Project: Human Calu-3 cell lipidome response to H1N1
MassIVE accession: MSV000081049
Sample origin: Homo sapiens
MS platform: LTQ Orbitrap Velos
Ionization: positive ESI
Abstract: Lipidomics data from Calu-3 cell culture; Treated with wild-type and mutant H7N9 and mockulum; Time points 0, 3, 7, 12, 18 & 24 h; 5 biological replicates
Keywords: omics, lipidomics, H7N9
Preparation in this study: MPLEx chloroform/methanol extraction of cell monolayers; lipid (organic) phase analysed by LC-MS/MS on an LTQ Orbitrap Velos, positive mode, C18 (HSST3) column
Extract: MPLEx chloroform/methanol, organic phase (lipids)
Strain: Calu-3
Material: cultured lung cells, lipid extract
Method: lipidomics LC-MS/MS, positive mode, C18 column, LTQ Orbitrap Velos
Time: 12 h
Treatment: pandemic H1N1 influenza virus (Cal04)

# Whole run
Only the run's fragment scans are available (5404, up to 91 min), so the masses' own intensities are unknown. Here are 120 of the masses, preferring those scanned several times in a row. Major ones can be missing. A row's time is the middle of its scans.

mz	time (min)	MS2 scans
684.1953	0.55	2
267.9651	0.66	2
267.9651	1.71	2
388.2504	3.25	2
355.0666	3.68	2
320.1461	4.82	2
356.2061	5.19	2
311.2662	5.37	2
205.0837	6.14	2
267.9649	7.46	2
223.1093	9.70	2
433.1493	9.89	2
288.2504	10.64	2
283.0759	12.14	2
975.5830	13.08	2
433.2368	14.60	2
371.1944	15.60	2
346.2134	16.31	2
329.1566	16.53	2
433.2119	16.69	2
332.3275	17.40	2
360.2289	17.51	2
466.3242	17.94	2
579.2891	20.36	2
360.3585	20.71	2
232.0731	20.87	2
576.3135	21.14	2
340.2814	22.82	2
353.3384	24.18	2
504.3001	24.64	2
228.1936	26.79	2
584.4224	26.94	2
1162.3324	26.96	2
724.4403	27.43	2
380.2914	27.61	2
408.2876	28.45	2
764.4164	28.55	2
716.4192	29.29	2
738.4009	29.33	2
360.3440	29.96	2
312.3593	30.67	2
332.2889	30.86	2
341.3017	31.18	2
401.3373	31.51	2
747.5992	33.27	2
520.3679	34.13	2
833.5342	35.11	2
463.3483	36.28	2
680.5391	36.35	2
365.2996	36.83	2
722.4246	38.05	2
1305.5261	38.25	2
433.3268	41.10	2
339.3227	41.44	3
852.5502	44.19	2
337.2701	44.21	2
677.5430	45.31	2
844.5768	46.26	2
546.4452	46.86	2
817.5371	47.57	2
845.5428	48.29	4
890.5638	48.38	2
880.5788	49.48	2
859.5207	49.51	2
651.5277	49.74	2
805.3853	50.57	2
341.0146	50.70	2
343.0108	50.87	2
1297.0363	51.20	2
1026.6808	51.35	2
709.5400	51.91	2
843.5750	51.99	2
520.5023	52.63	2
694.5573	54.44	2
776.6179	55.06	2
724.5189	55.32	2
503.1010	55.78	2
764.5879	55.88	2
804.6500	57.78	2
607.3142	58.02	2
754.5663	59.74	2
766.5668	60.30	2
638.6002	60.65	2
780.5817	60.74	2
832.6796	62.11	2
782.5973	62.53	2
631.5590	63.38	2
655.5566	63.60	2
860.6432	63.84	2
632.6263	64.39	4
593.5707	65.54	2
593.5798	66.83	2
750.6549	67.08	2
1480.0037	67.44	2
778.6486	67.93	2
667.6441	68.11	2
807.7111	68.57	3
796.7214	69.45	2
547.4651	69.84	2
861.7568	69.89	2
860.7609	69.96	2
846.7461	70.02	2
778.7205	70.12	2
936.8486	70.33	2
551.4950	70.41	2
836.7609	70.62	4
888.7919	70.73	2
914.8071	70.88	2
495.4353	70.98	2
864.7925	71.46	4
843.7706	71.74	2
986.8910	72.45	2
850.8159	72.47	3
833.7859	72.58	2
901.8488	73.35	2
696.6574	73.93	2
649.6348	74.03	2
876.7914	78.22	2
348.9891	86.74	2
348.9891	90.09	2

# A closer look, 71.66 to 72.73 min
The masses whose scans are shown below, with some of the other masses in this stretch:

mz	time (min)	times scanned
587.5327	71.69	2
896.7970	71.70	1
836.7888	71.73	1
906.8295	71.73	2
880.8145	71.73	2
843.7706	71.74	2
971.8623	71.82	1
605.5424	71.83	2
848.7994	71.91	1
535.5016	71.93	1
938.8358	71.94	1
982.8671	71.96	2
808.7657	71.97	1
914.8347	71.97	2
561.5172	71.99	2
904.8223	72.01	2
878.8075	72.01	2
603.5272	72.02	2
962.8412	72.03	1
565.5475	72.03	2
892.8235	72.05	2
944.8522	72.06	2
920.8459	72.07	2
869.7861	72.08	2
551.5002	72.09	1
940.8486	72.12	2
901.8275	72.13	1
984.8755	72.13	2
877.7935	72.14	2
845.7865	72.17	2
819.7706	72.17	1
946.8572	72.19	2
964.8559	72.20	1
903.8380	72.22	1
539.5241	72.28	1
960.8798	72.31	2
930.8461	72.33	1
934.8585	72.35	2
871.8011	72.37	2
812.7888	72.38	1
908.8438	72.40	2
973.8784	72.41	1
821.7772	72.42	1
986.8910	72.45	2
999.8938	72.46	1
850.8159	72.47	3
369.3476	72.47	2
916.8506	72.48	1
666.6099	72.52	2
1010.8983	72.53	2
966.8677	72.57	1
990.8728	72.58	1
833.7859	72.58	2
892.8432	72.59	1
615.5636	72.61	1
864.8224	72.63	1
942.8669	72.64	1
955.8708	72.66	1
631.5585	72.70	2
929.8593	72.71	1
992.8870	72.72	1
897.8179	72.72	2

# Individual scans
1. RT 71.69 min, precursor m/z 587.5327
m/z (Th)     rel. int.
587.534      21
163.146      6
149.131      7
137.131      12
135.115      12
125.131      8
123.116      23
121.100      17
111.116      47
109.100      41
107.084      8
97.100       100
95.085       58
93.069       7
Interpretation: Low-mass fragments fit 163.146 C12H19+, 149.131 C11H17+, 137.131 C10H17+, 135.115 C10H15+, 125.131 C9H17+, 123.116 C9H15+, 121.100 C9H13+, 111.116 C8H15+, 109.100 C8H13+, 107.084 C8H11+, 97.100 C7H13+, 95.085 C7H11+, 93.069 C7H9+. Formula candidates: C39H71O3+ 0.40.

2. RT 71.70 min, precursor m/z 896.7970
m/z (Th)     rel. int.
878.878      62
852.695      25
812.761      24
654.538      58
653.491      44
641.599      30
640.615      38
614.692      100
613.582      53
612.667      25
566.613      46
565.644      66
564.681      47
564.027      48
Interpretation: Ion formula probably C56H107NNaO5+. Another ion of the same compound would help confirm this.

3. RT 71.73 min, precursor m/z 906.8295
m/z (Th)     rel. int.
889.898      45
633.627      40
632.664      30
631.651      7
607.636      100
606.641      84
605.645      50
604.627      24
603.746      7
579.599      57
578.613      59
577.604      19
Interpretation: Ion formula probably C57H110NO6+. What was isolated is the M+2 isotope of that ion.

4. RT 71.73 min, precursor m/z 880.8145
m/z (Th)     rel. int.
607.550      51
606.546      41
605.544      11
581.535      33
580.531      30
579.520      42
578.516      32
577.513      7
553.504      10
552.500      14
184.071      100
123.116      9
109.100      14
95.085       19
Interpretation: Low-mass fragments fit 123.116 C9H15+, 109.100 C8H13+, 95.085 C7H11+.

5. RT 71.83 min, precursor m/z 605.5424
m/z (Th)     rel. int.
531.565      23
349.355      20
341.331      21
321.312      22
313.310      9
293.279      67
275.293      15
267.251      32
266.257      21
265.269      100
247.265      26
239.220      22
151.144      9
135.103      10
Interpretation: Composition C39H73O4+; not identified further. A better scan would help confirm this. Some main peaks are unassigned, so the spectrum may be mixed.

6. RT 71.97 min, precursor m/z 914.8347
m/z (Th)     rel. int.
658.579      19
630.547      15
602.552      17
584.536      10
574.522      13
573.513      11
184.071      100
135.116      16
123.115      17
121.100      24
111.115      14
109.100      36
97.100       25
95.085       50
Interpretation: Low-mass fragments fit 135.116 C10H15+, 123.115 C9H15+, 121.100 C9H13+, 111.115 C8H15+, 109.100 C8H13+, 97.100 C7H13+, 95.085 C7H11+.

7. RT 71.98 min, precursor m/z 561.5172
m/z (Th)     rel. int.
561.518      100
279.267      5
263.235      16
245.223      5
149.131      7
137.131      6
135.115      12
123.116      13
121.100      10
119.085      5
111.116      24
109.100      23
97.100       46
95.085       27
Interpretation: Low-mass fragments fit 149.131 C11H17+, 137.131 C10H17+, 123.116 C9H15+, 121.100 C9H13+, 111.116 C8H15+, 109.100 C8H13+, 97.100 C7H13+, 95.085 C7H11+. Formula candidates: C37H69O3+ 0.29.

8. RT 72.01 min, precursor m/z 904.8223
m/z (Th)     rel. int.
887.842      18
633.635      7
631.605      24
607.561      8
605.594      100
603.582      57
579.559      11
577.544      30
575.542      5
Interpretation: Ion formula probably C57H110NO6+.

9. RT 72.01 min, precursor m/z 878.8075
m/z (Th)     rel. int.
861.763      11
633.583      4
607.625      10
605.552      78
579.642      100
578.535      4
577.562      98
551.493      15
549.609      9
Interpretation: Ion formula probably C55H108NO6+.

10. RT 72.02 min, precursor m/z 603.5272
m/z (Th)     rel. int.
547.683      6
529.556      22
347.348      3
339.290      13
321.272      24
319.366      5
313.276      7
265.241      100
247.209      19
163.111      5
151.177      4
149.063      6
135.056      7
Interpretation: Composition C39H71O4+; not identified further. A better scan would help confirm this. Some main peaks are unassigned, so the spectrum may be mixed.

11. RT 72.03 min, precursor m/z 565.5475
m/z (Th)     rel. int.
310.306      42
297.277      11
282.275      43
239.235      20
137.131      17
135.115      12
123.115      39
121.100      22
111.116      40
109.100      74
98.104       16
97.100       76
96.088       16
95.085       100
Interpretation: Low-mass fragments fit 137.131 C10H17+, 135.115 C10H15+, 123.115 C9H15+, 121.100 C9H13+, 111.116 C8H15+, 109.100 C8H13+, 97.100 C7H13+, 95.085 C7H11+.

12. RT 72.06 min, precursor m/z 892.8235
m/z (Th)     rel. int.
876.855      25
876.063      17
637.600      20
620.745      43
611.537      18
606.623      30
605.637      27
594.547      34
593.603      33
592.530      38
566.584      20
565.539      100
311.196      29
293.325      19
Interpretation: Ion formula probably C56H110NO6+.

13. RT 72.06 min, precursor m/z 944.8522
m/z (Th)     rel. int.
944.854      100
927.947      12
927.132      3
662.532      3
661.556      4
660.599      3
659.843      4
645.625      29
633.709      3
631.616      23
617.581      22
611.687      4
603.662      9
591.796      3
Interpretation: Ion formula probably C60H114NO6+. A better scan would help confirm this.

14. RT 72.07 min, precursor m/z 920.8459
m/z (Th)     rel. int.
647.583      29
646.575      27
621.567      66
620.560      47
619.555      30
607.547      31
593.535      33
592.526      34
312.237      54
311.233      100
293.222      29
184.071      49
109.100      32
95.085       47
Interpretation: Low-mass fragments fit 109.100 C8H13+, 95.085 C7H11+.

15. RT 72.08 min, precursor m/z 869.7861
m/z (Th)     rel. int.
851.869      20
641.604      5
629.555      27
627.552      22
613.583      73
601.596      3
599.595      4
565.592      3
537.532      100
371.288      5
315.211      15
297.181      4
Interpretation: Composition C57H105O5+; not identified further. A better scan would help confirm this.

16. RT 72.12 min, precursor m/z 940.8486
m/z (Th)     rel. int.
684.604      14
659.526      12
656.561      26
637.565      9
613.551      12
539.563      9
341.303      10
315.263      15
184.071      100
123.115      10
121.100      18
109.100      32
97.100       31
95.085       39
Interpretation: Low-mass fragments fit 121.100 C9H13+, 109.100 C8H13+, 97.100 C7H13+, 95.085 C7H11+.

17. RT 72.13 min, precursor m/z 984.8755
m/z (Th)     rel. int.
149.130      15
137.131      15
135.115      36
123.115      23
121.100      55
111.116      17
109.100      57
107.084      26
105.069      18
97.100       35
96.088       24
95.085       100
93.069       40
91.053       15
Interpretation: Low-mass fragments fit 137.131 C10H17+, 135.115 C10H15+, 123.115 C9H15+, 121.100 C9H13+, 111.116 C8H15+, 109.100 C8H13+, 107.084 C8H11+, 105.069 C8H9+, 97.100 C7H13+, 95.085 C7H11+, 93.069 C7H9+, 91.053 C7H7+.

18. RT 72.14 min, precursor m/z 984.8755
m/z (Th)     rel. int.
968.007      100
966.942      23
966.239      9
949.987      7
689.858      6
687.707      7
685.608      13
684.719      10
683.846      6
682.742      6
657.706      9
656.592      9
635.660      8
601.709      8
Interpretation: Ion formula probably C63H116NO6+. What was isolated is the M+2 isotope of that ion.

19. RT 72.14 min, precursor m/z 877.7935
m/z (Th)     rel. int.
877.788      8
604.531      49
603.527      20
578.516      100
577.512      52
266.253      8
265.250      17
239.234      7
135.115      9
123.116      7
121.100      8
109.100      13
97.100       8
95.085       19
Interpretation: Low-mass fragments fit 135.115 C10H15+, 123.116 C9H15+, 121.100 C9H13+, 109.100 C8H13+, 97.100 C7H13+, 95.085 C7H11+.

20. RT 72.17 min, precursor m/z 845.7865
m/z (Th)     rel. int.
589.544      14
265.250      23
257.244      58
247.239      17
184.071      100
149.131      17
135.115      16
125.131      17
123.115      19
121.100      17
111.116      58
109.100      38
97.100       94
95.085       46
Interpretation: Low-mass fragments fit 149.131 C11H17+, 135.115 C10H15+, 125.131 C9H17+, 123.115 C9H15+, 121.100 C9H13+, 111.116 C8H15+, 109.100 C8H13+, 97.100 C7H13+, 95.085 C7H11+.

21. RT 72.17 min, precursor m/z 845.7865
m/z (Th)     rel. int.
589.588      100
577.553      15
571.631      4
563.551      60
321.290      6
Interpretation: Ion formula probably C55H105O5+. A better scan would help confirm this.

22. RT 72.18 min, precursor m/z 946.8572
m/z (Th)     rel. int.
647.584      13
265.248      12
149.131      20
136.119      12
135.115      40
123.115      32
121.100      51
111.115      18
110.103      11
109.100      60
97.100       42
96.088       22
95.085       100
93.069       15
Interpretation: Low-mass fragments fit 149.131 C11H17+, 135.115 C10H15+, 123.115 C9H15+, 121.100 C9H13+, 111.115 C8H15+, 109.100 C8H13+, 97.100 C7H13+, 95.085 C7H11+, 93.069 C7H9+.

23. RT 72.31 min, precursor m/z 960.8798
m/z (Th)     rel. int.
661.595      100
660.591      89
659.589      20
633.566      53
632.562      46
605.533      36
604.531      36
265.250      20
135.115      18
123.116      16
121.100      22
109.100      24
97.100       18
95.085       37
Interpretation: Ion formula probably C61H116NO6+. What was isolated is the M+2 isotope of that ion.

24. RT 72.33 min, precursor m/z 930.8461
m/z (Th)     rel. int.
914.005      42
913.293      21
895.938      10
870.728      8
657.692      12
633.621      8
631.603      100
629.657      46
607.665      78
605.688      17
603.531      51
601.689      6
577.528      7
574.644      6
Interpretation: Ion formula probably C60H113O6+. What was isolated is the M+1 isotope of that ion.

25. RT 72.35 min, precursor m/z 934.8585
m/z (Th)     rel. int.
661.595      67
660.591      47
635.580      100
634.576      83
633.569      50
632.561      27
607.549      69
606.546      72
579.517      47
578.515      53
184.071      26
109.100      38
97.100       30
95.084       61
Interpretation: Ion formula probably C59H114NO6+. What was isolated is the M+2 isotope of that ion.

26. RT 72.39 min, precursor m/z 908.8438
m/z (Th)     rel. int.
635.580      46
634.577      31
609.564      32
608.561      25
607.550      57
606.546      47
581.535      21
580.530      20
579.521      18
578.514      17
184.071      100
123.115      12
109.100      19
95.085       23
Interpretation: Low-mass fragments fit 123.115 C9H15+, 109.100 C8H13+, 95.085 C7H11+.

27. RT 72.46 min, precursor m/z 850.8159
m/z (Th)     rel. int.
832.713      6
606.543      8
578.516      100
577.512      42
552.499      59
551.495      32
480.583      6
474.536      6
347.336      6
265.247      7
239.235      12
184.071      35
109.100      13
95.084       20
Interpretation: Low-mass fragments fit 109.100 C8H13+, 95.084 C7H11+.

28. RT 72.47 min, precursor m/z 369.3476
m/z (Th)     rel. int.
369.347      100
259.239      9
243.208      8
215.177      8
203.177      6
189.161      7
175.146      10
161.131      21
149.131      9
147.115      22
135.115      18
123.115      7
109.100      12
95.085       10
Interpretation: Tentatively Cholesterol, CC(C)CCCC(C)C1CCC2C3CC=C4CC(O)CCC4(C)C3CCC12C or a related isomer (C27H46O, [M+H-H2O]+).
Candidates for C27H46O [M+H-H2O]+, with the chance of each:
Cholesterol, CC(C)CCCC(C)C1CCC2C3CC=C4CC(O)CCC4(C)C3CCC12C, p=0.31
none of these, p=0.69
Assigned peaks:
95.085 C7H11+
109.100 C8H13+
123.115 C9H15+
135.115 C10H15+
147.115 C11H15+
149.131 C11H17+
161.131 C12H17+
175.146 C13H19+
189.161 C14H21+
203.177 C15H23+
215.177 C16H23+
243.208 C18H27+
259.239 C19H31+
369.347 precursor

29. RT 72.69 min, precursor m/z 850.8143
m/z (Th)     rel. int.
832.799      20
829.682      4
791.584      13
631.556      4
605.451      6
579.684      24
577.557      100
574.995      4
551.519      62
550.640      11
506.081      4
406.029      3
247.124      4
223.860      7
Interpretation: Ion formula probably C54H108NO5+.

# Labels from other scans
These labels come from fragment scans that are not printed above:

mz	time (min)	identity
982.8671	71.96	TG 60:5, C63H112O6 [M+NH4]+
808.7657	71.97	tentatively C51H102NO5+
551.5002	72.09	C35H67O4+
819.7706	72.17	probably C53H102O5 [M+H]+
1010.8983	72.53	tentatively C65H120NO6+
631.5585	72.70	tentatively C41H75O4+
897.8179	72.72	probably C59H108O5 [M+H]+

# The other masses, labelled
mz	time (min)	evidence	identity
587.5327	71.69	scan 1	unassigned
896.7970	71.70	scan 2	tentatively C56H107NNaO5+
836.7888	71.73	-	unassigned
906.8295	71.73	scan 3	perhaps an isotope peak of C57H110NO6+
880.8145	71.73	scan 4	unassigned
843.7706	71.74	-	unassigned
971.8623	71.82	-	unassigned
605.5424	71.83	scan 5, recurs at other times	probably C39H73O4+ (the spectrum may be mixed) (perhaps background, or a peak's tail)
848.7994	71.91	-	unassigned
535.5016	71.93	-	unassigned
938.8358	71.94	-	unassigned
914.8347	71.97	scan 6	unassigned
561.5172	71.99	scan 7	unassigned
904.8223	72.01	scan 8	tentatively C57H110NO6+
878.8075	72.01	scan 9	tentatively C55H108NO6+
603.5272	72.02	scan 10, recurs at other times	probably C39H71O4+ (the spectrum may be mixed) (perhaps background, or a peak's tail)
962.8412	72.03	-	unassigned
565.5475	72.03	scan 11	unassigned
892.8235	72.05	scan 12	tentatively C56H110NO6+
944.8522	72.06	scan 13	tentatively C60H114NO6+
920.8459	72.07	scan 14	unassigned
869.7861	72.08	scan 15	probably C57H105O5+
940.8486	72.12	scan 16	unassigned
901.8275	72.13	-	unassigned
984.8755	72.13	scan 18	perhaps an isotope peak of C63H116NO6+
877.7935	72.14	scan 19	unassigned
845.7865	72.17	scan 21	tentatively C55H105O5+
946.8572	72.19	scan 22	unassigned
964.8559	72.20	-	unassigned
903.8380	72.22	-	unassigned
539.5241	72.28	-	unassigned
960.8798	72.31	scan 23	perhaps an isotope peak of C61H116NO6+
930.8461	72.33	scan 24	perhaps an isotope peak of C60H113O6+
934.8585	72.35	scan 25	perhaps an isotope peak of C59H114NO6+
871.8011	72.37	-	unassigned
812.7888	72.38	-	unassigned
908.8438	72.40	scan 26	unassigned
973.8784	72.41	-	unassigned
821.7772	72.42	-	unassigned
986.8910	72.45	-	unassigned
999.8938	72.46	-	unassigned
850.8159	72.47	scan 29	tentatively C54H108NO5+
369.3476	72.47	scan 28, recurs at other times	tentatively Cholesterol or an isomer, C27H46O [M+H-H2O]+ (perhaps background, or a peak's tail)
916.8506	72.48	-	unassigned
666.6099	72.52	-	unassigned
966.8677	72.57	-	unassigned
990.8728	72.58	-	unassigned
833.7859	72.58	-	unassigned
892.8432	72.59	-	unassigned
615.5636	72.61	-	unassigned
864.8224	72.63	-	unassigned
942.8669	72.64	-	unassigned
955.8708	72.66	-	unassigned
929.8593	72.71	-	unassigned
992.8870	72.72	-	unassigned